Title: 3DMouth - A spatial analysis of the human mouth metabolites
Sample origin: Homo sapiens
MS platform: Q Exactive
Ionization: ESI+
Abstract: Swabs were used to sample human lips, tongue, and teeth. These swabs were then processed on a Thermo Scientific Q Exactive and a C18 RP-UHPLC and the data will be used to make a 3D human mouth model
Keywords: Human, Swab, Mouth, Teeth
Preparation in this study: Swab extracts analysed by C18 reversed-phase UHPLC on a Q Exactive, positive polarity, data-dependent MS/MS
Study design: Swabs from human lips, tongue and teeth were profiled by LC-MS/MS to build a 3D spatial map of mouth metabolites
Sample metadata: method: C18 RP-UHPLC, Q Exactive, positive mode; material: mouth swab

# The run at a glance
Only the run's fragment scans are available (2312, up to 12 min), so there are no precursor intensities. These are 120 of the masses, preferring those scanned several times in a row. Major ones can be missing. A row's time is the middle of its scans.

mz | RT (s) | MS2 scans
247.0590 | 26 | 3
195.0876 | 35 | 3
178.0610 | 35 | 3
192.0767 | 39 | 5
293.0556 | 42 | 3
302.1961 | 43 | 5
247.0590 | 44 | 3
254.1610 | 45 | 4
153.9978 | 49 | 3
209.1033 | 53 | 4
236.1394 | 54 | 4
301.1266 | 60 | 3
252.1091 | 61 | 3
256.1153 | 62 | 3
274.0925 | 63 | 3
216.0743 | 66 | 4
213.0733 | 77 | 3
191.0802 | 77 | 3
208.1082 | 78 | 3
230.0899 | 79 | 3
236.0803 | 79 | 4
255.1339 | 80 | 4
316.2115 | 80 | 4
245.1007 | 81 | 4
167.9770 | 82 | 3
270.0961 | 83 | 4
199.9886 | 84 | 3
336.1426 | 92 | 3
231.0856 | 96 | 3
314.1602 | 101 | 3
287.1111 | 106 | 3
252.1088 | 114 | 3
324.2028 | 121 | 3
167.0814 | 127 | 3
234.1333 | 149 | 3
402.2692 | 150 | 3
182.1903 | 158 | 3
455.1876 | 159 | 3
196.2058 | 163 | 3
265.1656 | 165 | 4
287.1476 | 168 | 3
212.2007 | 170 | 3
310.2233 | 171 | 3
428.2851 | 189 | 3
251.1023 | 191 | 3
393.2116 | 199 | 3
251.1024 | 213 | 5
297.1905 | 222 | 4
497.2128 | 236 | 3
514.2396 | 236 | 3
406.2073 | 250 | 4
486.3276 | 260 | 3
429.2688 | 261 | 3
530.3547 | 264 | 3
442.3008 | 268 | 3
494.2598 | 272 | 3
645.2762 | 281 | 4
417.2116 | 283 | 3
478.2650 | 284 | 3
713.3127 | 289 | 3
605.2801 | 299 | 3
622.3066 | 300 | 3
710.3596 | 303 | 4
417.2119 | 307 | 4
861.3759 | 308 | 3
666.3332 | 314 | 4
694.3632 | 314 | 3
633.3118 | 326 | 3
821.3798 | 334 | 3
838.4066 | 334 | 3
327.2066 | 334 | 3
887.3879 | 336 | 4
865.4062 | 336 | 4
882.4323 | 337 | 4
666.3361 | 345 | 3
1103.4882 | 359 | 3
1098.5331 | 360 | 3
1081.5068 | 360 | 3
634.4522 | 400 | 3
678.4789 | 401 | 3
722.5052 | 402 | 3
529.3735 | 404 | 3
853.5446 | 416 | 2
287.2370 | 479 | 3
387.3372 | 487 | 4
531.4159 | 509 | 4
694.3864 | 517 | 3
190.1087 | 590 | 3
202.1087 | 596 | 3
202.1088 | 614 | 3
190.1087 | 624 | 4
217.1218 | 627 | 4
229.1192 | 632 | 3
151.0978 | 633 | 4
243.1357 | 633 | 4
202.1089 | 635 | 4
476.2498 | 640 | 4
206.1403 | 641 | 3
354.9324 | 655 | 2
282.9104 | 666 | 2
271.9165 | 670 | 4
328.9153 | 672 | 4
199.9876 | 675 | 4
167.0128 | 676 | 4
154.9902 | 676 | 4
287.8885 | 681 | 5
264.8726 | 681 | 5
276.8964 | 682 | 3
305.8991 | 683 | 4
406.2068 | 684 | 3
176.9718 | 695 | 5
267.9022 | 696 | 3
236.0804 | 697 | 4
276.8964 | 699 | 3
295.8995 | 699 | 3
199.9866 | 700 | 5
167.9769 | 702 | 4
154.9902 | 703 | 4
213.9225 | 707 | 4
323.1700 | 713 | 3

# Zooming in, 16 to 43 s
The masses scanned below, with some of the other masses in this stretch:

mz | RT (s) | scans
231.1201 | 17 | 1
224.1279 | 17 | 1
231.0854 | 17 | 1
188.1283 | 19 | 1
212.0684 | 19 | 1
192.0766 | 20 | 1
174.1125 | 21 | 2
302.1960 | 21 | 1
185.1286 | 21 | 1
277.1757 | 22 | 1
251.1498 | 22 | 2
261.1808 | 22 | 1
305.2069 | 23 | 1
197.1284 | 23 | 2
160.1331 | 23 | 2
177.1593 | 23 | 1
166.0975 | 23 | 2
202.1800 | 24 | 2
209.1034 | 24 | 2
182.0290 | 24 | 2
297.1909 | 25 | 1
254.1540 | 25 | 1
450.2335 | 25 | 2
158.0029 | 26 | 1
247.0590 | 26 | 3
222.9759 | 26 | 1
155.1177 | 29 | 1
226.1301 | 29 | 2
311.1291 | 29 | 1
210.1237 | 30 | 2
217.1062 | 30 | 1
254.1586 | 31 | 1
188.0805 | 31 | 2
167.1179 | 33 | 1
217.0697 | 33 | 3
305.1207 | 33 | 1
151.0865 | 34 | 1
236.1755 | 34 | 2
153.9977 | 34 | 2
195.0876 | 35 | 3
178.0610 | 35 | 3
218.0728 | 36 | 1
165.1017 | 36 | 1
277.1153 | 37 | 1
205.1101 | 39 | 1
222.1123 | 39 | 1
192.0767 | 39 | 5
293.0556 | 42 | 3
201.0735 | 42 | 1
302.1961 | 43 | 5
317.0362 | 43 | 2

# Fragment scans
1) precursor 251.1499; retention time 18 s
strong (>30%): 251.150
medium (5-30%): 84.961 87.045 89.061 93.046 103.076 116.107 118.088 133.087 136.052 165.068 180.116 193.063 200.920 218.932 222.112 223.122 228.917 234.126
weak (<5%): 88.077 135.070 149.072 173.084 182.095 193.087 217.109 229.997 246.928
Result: Fragments with one fitting formula: 118.088 C5H12NO2+, 89.061 C4H9O2+, 88.077 C4H10NO+, 87.045 C4H7O2+. Often a marker: 89.061 (polyethylene glycol unit); isomers are possible.

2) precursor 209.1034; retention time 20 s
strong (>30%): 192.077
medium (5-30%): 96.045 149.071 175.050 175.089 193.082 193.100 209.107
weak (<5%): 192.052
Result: Ion formula C9H13N4O2+; adduct and structure open. Estimated probability 0.91.
Peak assignments: 192.077 C9H10N3O2+ (loss of NH3); 149.071 C8H9N2O+ (loss of CH4N2O); 96.045 C5H6NO+ (loss of C4H7N3O)
Ranked candidates for C9H12N4O2 [M+H]+: [3-(carbamoylamino)-4-methylphenyl]urea, Cc1ccc(NC(N)=O)cc1NC(N)=O (41%); [3-(carbamoylamino)-2-methylphenyl]urea, Cc1c(NC(N)=O)cccc1NC(N)=O (3%); not listed (56%)

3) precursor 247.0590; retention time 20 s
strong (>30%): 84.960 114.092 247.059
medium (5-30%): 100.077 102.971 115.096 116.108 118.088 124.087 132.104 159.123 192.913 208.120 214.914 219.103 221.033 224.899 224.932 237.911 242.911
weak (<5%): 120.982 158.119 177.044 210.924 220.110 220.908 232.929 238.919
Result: Tentative composition C9H12KN4O2+. Another ion of the same compound would help confirm this.

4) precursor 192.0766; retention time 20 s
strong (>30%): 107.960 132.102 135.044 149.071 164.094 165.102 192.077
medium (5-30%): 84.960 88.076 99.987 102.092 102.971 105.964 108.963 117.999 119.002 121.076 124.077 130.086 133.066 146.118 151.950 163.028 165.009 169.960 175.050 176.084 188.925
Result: Ion formula C9H10N3O2+; adduct and structure open. A better scan would help confirm this. Some main peaks are unassigned, so the spectrum may be mixed.

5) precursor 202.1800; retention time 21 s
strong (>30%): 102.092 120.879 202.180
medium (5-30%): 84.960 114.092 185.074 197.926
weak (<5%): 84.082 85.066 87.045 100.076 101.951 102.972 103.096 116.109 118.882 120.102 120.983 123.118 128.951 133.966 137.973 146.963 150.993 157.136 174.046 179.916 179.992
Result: Tentative composition C11H24NO2+.

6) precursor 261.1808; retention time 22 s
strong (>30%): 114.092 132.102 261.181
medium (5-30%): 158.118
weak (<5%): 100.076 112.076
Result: Tentative composition C12H25N2O4+. Estimated probability 0.85.
Peak assignments: 261.181 precursor; 158.118 C8H16NO2+ (loss of C4H9NO2); 132.102 C6H14NO2+ (loss of C6H11NO2); 114.092 C6H12NO+ (loss of C6H13NO3); 100.076 C5H10NO+ (loss of C7H15NO3)

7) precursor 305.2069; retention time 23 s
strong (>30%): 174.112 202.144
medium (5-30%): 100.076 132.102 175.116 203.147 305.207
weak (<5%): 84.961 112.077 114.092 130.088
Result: Tentative composition C14H29N2O5+. Estimated probability 0.55.
Peak assignments: 305.207 precursor; 202.144 C10H20NO3+ (loss of C4H9NO2); 174.112 C8H16NO3+ (loss of C6H13NO2); 132.102 C6H14NO2+ (loss of C8H15NO3); 114.092 C6H12NO+ (loss of C8H17NO4); 100.076 C5H10NO+

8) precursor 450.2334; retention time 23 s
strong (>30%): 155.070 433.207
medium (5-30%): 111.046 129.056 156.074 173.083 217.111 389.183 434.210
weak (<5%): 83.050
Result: Ion formula C20H36NO10+; adduct and structure open. Estimated probability 0.99. Class: Carboxylic acids and derivatives.
Peak assignments: 433.207 C20H33O10+ (loss of NH3); 389.183 C18H29O9+ (loss of C2H7NO); 129.056 C6H9O3+; 111.046 C6H7O2+

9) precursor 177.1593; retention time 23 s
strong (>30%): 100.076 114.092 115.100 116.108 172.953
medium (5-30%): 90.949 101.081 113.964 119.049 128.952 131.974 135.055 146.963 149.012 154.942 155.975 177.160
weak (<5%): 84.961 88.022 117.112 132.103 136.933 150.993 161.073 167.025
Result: Tentative composition C8H21N2O2+. Estimated probability 0.73.
Peak assignments: 177.160 precursor; 116.108 C6H14NO+ (loss of C2H7NO); 114.092 C6H12NO+; 100.076 C5H10NO+

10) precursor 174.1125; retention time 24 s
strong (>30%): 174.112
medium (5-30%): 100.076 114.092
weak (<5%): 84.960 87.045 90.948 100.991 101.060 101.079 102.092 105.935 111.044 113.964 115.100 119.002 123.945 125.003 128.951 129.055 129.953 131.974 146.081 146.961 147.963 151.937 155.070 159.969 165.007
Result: Ion formula C8H16NO3+; adduct and structure open. Estimated probability 0.99.
Peak assignments: 174.112 precursor; 146.081 C6H12NO3+ (loss of C2H4); 129.055 C6H9O3+ (loss of C2H7N); 114.092 C6H12NO+ (loss of C2H4O2); 111.044 C6H7O2+; 102.092 C5H12NO+ (loss of C3H4O2); 101.060 C5H9O2+ (loss of C3H7NO); 100.076 C5H10NO+ (loss of C3H6O2); 87.045 C4H7O2+ (loss of C4H9NO)

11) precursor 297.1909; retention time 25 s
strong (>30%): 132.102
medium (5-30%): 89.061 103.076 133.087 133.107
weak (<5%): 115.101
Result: Tentative composition C13H29O7+. Some main peaks are unassigned, so the spectrum may be mixed.

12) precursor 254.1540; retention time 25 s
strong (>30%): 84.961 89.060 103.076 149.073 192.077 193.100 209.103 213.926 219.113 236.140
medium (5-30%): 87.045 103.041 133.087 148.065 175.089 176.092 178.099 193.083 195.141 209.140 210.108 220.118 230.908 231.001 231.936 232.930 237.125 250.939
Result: Fragments with one fitting formula: 89.060 C4H9O2+. Often a marker: 89.060 (polyethylene glycol unit); isomers are possible.

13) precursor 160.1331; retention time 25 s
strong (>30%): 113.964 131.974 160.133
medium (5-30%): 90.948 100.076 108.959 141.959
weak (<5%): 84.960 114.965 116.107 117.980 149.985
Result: Tentative composition C8H18NO2+. A better scan would help confirm this. Some main peaks are unassigned, so the spectrum may be mixed.

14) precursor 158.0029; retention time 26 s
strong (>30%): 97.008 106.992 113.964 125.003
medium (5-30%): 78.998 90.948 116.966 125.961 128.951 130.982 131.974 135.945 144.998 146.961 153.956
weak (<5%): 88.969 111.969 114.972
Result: Likely inorganic or metal-containing ion. Estimated probability 0.80.

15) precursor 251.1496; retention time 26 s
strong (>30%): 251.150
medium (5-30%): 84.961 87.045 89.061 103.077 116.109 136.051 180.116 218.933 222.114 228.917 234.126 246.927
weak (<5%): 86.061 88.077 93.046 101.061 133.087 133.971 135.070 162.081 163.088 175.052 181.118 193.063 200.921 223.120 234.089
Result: Ion formula C12H19N4O2+; adduct and structure open. Another ion of the same compound would help confirm this. Estimated probability 0.92.
Peak assignments: 251.150 precursor; 234.126 C12H16N3O2+ (loss of NH3); 163.088 C9H11N2O+ (loss of C3H8N2O); 136.051 C6H6N3O+ (loss of C6H13NO); 116.109 C6H14NO+ (loss of C6H5N3O); 103.077 C5H11O2+ (loss of C7H8N4); 101.061 C5H9O2+ (loss of C7H10N4); 93.046 C5H5N2+ (loss of C7H14N2O2); 88.077 C4H10NO+ (loss of C8H9N3O); 87.045 C4H7O2+ (loss of C8H12N4); 86.061 C4H8NO+ (loss of C8H11N3O)

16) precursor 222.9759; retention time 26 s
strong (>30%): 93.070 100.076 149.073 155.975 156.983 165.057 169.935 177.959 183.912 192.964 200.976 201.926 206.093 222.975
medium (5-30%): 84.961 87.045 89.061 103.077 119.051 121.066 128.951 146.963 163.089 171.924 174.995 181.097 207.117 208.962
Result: Likely iron adduct ion: FeC8H9NOS+. Estimated probability 0.93.

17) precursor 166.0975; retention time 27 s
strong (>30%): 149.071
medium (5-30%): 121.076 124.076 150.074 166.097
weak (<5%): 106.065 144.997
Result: Ion C8H12N3O+, likely [M+H]+ of C8H11N3O; structure open. Estimated probability 0.82.
Peak assignments: 166.097 precursor; 149.071 C8H9N2O+ (loss of NH3); 124.076 C7H10NO+ (loss of CH2N2); 121.076 C7H9N2+ (loss of CH3NO)
Ranked candidates for C8H11N3O [M+H]+: (3-amino-4-methylphenyl)urea, Cc1ccc(NC(N)=O)cc1N (25%); (5-amino-2-methylphenyl)urea, Cc1ccc(N)cc1NC(N)=O (11%); (3-amino-2-methylphenyl)urea, Cc1c(N)cccc1NC(N)=O (3%); not listed (61%)

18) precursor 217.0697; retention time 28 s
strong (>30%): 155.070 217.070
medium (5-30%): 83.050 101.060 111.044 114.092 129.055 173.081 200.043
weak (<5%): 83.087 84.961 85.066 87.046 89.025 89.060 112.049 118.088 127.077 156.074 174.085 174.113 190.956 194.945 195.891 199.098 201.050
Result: Ion formula C8H10N4NaO2+; adduct and structure open. Another ion of the same compound would help confirm this. Estimated probability 0.98.
Peak assignments: 217.070 precursor; 200.043 C8H7N3NaO2+ (loss of NH3); 173.081 C7H10N4Na+ (loss of CO2); 111.044 C6H7O2+ (loss of C2H3N4Na); 101.060 C5H9O2+ (loss of C3HN4Na); 83.050 C5H7O+ (loss of C3H3N4NaO)

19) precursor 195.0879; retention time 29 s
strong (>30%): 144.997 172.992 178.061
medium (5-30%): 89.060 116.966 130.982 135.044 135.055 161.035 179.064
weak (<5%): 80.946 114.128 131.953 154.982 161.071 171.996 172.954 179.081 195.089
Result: Ion formula C8H11N4O2+; adduct and structure open. Estimated probability 1.00.
Peak assignments: 195.089 precursor; 178.061 C8H8N3O2+ (loss of NH3); 135.055 C7H7N2O+ (loss of CH4N2O)
Ranked candidates for C8H10N4O2 [M+H]+: [3-(carbamoylamino)phenyl]urea, NC(=O)Nc1cccc(NC(N)=O)c1 (38%); 3-(2-carbamoylhydrazinyl)benzamide, NC(=O)NNc1cccc(C(N)=O)c1 (4%); not listed (58%)

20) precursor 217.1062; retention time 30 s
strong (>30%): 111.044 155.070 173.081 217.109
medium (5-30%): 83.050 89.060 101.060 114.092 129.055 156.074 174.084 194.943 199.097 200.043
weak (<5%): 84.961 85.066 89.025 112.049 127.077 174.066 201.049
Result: Ion formula C10H17O5+; adduct and structure open. Estimated probability 0.99.
Peak assignments: 217.109 precursor; 199.097 C10H15O4+ (loss of H2O); 173.081 C8H13O4+ (loss of C2H4O); 129.055 C6H9O3+ (loss of C4H8O2); 127.077 C7H11O2+ (loss of C3H6O3); 111.044 C6H7O2+ (loss of C4H10O3); 101.060 C5H9O2+ (loss of C5H8O3); 89.060 C4H9O2+ (loss of C6H8O3); 83.050 C5H7O+ (loss of C5H10O4)

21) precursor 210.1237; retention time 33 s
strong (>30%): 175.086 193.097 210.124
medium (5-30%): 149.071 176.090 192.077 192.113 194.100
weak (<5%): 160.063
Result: Ion C10H16N3O2+, likely [M+H]+ of C10H15N3O2; structure open. Estimated probability 0.99. Class: Benzene and substituted derivatives.
Peak assignments: 210.124 precursor; 193.097 C10H13N2O2+ (loss of NH3); 192.113 C10H14N3O+ (loss of H2O); 175.086 C10H11N2O+ (loss of H2O + NH3); 149.071 C8H9N2O+ (loss of C2H7NO)

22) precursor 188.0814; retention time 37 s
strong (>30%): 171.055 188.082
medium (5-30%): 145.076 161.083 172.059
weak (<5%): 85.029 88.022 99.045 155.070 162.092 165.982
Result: Ion C10H10N3O+, likely [M+H]+ of C10H9N3O; structure open. Estimated probability 0.93.
Peak assignments: 188.082 precursor; 171.055 C10H7N2O+ (loss of NH3); 145.076 C9H9N2+ (loss of HNCO)

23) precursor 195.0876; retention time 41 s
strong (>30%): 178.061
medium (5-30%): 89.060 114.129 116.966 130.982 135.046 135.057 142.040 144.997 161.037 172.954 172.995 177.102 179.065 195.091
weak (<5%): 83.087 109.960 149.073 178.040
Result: Ion formula C8H11N4O2+; adduct and structure open. Estimated probability 1.00.
Peak assignments: 178.061 C8H8N3O2+ (loss of NH3); 135.057 C7H7N2O+ (loss of CH4N2O)
Ranked candidates for C8H10N4O2 [M+H]+: [3-(carbamoylamino)phenyl]urea, NC(=O)Nc1cccc(NC(N)=O)c1 (38%); 3-(2-carbamoylhydrazinyl)benzamide, NC(=O)NNc1cccc(C(N)=O)c1 (4%); not listed (58%)

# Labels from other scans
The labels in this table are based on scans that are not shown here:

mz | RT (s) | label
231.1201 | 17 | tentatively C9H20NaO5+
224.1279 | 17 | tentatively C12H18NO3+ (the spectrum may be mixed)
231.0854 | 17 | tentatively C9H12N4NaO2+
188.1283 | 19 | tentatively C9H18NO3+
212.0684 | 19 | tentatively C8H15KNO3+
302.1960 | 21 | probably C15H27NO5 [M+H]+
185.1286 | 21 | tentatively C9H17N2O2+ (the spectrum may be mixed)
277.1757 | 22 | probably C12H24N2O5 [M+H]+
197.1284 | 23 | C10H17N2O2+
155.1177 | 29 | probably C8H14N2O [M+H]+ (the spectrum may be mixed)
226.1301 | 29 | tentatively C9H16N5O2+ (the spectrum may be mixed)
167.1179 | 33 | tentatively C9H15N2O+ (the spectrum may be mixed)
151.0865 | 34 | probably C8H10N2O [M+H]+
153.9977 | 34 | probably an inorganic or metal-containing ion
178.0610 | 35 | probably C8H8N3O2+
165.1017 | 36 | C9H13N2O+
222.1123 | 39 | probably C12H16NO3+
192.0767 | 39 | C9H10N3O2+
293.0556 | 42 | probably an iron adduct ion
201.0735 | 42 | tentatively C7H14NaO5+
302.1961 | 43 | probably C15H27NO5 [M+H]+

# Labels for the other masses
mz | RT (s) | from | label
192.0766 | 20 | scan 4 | probably C9H10N3O2+ (the spectrum may be mixed)
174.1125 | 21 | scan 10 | C8H16NO3+
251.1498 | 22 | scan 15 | probably C12H19N4O2+
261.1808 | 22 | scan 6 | tentatively C12H25N2O4+
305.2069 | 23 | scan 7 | tentatively C14H29N2O5+
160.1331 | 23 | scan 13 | tentatively C8H18NO2+ (the spectrum may be mixed)
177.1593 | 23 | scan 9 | tentatively C8H21N2O2+
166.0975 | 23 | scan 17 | probably C8H11N3O [M+H]+
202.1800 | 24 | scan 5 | tentatively C11H24NO2+
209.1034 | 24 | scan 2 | C9H13N4O2+
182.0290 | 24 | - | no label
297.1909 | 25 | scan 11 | tentatively C13H29O7+ (the spectrum may be mixed)
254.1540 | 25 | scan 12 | no label
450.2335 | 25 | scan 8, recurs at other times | C20H36NO10+ (perhaps background, or a peak's tail)
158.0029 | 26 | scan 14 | probably an inorganic or metal-containing ion
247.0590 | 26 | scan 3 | tentatively C9H12KN4O2+
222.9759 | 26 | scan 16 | probably an iron adduct ion
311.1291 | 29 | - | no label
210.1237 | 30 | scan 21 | probably C10H15N3O2 [M+H]+
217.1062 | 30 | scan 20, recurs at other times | C10H17O5+ (perhaps background, or a peak's tail)
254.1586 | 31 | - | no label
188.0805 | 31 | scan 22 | probably C10H9N3O [M+H]+
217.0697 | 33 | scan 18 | probably C8H10N4NaO2+
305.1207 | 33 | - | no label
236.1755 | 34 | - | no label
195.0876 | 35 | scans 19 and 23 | C8H11N4O2+
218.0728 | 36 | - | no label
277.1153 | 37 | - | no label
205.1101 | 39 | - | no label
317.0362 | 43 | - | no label